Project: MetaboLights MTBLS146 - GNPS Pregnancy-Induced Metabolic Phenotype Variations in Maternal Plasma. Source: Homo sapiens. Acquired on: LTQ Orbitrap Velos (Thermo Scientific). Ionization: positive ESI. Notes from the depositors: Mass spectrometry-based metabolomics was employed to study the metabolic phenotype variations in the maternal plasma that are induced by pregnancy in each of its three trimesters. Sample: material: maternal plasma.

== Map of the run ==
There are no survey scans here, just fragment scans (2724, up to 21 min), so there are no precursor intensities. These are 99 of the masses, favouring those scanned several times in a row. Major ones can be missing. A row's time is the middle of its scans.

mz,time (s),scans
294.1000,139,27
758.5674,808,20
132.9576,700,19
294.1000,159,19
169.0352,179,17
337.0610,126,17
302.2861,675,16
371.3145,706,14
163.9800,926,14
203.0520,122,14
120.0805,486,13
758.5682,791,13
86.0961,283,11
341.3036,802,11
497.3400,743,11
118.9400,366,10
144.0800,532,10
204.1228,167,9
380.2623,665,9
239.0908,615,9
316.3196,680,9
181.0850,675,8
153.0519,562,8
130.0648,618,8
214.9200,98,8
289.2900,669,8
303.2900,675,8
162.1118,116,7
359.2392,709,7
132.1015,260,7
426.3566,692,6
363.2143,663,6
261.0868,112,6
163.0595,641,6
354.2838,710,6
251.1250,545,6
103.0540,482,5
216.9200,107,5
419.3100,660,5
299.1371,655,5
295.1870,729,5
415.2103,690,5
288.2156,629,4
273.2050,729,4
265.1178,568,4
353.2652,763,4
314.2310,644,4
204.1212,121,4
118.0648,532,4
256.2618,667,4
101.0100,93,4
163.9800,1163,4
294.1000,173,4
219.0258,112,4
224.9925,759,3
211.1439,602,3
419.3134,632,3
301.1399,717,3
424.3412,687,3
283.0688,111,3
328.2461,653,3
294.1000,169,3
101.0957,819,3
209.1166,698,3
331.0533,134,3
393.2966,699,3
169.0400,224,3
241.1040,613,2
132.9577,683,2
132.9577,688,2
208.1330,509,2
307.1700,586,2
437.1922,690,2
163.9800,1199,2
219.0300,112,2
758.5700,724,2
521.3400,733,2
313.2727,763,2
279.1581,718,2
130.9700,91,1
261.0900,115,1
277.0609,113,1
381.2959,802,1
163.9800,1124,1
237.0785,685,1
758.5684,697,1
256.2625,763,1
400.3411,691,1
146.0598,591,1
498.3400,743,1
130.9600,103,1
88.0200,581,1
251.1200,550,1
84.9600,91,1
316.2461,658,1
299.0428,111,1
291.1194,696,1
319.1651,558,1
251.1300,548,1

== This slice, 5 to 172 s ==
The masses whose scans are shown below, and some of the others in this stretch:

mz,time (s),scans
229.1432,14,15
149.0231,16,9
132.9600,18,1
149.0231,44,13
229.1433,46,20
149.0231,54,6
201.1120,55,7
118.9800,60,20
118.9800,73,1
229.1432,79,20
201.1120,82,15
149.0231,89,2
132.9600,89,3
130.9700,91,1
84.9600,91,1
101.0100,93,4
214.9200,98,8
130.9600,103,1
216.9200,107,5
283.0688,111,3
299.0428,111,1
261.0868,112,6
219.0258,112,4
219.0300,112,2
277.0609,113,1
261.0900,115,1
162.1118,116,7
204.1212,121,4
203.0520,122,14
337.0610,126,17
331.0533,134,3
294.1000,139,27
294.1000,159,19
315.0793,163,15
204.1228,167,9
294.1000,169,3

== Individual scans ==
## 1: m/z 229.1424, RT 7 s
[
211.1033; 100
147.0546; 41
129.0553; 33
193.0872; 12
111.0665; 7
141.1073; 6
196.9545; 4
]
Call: Ion formula C12H21O4+; adduct and structure open. A better scan would help confirm this. Much of the strong signal is not assigned to this ion.

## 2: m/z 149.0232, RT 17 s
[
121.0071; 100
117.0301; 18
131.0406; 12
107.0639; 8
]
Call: Ion formula probably C8H5O3+. A better scan would help confirm this. Much of the strong signal is not assigned to this ion.

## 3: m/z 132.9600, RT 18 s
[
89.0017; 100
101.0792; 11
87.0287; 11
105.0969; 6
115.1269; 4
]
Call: Likely inorganic or metal-containing ion. A better scan would help confirm this. Confidence 0.78.

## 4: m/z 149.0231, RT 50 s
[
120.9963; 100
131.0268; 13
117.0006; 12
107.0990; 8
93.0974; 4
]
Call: Ion formula probably C8H5O3+. A better scan would help confirm this. Much of the strong signal is not assigned to this ion.

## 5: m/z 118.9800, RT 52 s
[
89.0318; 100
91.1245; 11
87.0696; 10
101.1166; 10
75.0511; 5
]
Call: Likely inorganic or metal-containing ion. A better scan would help confirm this. Confidence 0.78.

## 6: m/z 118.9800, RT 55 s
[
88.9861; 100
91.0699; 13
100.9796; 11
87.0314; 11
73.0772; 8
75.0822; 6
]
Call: Likely inorganic or metal-containing ion. Confidence 0.80.

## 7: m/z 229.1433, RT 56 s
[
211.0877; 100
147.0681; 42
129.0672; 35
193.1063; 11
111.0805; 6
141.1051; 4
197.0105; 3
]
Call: Ion formula probably C12H21O4+. A better scan would help confirm this. Much of the strong signal is not assigned to this ion.

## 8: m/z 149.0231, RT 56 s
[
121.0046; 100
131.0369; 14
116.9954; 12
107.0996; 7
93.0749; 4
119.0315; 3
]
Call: Ion formula probably C8H5O3+. A better scan would help confirm this. Much of the strong signal is not assigned to this ion.

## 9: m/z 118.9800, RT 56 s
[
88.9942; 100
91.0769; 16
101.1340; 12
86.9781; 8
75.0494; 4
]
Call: Likely inorganic or metal-containing ion. A better scan would help confirm this. Confidence 0.78.

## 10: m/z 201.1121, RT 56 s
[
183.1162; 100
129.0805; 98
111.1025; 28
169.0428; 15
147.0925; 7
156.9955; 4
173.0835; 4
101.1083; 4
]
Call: Ion formula probably C10H17O4+. A better scan would help confirm this. Much of the strong signal is not assigned to this ion.

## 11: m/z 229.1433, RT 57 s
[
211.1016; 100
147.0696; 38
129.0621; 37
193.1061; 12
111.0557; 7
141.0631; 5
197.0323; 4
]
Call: Ion formula probably C12H21O4+. A better scan would help confirm this. Much of the strong signal is not assigned to this ion.

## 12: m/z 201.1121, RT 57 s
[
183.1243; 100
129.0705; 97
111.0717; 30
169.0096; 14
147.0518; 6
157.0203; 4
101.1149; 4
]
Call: Ion formula probably C10H17O4+. A better scan would help confirm this. Much of the strong signal is not assigned to this ion.

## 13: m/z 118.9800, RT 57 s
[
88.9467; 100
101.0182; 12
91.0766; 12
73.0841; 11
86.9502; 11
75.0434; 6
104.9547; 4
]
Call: Likely inorganic or metal-containing ion. A better scan would help confirm this. Confidence 0.78.

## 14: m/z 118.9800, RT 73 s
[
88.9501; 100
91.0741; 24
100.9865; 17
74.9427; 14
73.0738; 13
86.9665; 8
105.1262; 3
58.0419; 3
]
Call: Likely inorganic or metal-containing ion. A better scan would help confirm this. Confidence 0.78.

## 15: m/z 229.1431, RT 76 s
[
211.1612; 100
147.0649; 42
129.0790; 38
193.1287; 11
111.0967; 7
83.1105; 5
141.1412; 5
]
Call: Ion formula probably C12H21O4+. A better scan would help confirm this. Much of the strong signal is not assigned to this ion.

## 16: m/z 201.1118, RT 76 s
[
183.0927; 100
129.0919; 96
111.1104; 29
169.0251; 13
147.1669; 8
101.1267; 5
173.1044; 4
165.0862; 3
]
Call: Ion formula probably C10H17O4+. A better scan would help confirm this. Much of the strong signal is not assigned to this ion.

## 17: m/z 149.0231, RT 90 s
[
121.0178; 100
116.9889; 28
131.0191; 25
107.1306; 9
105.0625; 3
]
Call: Ion formula probably C8H5O3+. A better scan would help confirm this. Much of the strong signal is not assigned to this ion.

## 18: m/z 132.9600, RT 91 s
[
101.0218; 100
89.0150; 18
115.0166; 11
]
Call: Likely inorganic or metal-containing ion. A better scan would help confirm this. Confidence 0.78.

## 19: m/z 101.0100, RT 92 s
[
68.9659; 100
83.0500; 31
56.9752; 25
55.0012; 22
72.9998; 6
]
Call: Likely inorganic or metal-containing ion. Confidence 0.80.

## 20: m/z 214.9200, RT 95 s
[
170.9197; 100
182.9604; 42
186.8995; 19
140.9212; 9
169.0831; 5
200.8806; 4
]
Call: Likely inorganic or metal-containing ion. A better scan would help confirm this. Confidence 0.78.

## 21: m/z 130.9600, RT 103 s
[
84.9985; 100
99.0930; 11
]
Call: Likely inorganic or metal-containing ion. A better scan would help confirm this. Confidence 0.78.

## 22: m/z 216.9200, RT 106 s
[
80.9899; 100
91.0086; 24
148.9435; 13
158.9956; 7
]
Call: Likely inorganic or metal-containing ion. A better scan would help confirm this. Confidence 0.78.

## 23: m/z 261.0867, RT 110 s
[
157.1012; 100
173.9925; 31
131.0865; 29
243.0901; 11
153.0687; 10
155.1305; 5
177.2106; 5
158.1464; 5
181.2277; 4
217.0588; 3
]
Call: Ion formula C8H18N2NaO4S+; adduct and structure open. A better scan would help confirm this.

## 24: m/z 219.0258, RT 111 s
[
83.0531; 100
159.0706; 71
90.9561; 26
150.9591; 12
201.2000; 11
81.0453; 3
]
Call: Likely inorganic or metal-containing ion. A better scan would help confirm this. Confidence 0.76.

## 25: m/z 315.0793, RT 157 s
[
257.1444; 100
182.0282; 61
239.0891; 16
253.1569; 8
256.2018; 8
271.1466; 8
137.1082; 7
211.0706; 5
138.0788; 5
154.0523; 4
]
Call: Ion formula probably C10H16N2NaO8+. A better scan would help confirm this. Much of the strong signal is not assigned to this ion.

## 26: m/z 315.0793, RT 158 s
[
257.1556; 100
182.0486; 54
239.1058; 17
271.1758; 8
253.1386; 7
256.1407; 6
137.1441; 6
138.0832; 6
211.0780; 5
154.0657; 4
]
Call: Ion formula probably C10H16N2NaO8+. A better scan would help confirm this. Much of the strong signal is not assigned to this ion.

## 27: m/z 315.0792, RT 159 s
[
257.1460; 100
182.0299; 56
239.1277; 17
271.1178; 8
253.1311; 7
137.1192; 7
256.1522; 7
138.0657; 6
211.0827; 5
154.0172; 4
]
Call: Ion formula probably C10H16N2NaO8+. A better scan would help confirm this. Much of the strong signal is not assigned to this ion.

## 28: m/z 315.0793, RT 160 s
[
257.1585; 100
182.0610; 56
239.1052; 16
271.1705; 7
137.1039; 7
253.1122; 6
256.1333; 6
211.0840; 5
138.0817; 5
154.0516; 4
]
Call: Ion formula probably C10H16N2NaO8+. A better scan would help confirm this. Much of the strong signal is not assigned to this ion.

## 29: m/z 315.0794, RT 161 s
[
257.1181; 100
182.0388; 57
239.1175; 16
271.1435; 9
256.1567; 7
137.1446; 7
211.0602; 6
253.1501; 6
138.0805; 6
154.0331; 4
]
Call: Ion formula probably C10H16N2NaO8+. A better scan would help confirm this. Much of the strong signal is not assigned to this ion.

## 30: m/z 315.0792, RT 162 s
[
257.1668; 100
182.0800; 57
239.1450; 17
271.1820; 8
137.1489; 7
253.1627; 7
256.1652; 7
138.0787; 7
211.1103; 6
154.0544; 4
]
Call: Ion formula C10H16N2NaO8+; adduct and structure open. A better scan would help confirm this. Much of the strong signal is not assigned to this ion.

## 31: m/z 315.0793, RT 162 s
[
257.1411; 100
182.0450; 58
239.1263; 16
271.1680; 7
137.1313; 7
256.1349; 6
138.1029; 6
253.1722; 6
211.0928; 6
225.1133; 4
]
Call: Ion formula probably C10H16N2NaO8+. A better scan would help confirm this. Much of the strong signal is not assigned to this ion.

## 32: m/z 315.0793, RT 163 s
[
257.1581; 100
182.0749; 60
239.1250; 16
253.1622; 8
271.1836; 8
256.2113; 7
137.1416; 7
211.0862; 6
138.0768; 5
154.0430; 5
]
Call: Ion formula probably C10H16N2NaO8+. A better scan would help confirm this. Much of the strong signal is not assigned to this ion.

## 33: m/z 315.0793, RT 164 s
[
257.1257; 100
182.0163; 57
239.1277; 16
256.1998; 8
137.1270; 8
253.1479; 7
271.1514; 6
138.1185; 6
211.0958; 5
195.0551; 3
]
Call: Ion formula probably C10H16N2NaO8+. A better scan would help confirm this. Much of the strong signal is not assigned to this ion.

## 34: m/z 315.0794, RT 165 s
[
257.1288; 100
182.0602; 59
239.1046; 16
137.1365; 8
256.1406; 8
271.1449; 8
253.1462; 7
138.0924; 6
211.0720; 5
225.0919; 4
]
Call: Ion formula probably C10H16N2NaO8+. A better scan would help confirm this. Much of the strong signal is not assigned to this ion.

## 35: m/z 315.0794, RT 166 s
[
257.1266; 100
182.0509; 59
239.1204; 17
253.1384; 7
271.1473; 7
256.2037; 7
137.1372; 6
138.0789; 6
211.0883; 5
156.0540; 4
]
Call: Ion formula C10H16N2NaO8+; adduct and structure open. A better scan would help confirm this. Much of the strong signal is not assigned to this ion.

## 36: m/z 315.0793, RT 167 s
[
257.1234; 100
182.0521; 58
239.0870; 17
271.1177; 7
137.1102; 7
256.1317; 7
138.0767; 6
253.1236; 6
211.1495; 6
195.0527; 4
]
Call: Ion formula probably C10H16N2NaO8+. A better scan would help confirm this. Much of the strong signal is not assigned to this ion.

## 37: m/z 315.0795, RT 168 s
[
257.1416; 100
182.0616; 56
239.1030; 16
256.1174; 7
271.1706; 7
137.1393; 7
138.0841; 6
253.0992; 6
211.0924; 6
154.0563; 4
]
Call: Ion formula probably C10H16N2NaO8+. A better scan would help confirm this. Much of the strong signal is not assigned to this ion.

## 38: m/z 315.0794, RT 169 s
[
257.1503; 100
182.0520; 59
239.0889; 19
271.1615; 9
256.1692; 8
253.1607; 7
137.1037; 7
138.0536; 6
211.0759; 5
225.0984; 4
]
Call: Ion formula probably C10H16N2NaO8+. A better scan would help confirm this. Much of the strong signal is not assigned to this ion.

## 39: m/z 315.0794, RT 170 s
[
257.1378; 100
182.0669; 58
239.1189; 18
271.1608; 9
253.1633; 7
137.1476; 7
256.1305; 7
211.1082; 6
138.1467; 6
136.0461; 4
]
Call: Ion formula probably C10H16N2NaO8+. A better scan would help confirm this. Much of the strong signal is not assigned to this ion.

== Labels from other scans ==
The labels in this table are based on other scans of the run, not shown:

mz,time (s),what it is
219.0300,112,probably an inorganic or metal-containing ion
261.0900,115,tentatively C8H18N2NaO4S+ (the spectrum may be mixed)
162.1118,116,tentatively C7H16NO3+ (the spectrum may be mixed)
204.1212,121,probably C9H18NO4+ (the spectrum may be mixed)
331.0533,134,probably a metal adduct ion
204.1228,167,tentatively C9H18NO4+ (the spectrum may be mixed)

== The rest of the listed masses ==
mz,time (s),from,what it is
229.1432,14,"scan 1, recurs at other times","probably C12H21O4+ (the spectrum may be mixed) (perhaps background, or a peak's tail)"
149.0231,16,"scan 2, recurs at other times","tentatively C8H5O3+ (the spectrum may be mixed) (perhaps background, or a peak's tail)"
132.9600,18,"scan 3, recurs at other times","probably an inorganic or metal-containing ion (perhaps background, or a peak's tail)"
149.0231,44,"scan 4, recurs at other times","tentatively C8H5O3+ (the spectrum may be mixed) (perhaps background, or a peak's tail)"
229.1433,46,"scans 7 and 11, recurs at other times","tentatively C12H21O4+ (the spectrum may be mixed) (perhaps background, or a peak's tail)"
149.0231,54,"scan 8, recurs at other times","tentatively C8H5O3+ (the spectrum may be mixed) (perhaps background, or a peak's tail)"
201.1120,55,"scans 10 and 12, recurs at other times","tentatively C10H17O4+ (the spectrum may be mixed) (perhaps background, or a peak's tail)"
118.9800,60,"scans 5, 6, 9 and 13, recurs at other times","probably an inorganic or metal-containing ion (perhaps background, or a peak's tail)"
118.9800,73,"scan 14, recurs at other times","probably an inorganic or metal-containing ion (perhaps background, or a peak's tail)"
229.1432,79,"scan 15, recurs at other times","tentatively C12H21O4+ (the spectrum may be mixed) (perhaps background, or a peak's tail)"
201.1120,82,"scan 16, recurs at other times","tentatively C10H17O4+ (the spectrum may be mixed) (perhaps background, or a peak's tail)"
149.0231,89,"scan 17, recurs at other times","tentatively C8H5O3+ (the spectrum may be mixed) (perhaps background, or a peak's tail)"
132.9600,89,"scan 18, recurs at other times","probably an inorganic or metal-containing ion (perhaps background, or a peak's tail)"
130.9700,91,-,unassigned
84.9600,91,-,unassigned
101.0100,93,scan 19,probably an inorganic or metal-containing ion
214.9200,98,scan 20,probably an inorganic or metal-containing ion
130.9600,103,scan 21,probably an inorganic or metal-containing ion
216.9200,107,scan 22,probably an inorganic or metal-containing ion
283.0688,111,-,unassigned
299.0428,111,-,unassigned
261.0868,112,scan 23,probably C8H18N2NaO4S+
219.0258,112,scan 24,probably an inorganic or metal-containing ion
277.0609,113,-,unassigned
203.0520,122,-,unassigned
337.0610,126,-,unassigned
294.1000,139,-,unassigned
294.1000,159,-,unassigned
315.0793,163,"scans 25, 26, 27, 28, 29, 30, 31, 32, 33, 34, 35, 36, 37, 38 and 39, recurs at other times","tentatively C10H16N2NaO8+ (the spectrum may be mixed) (perhaps background, or a peak's tail)"
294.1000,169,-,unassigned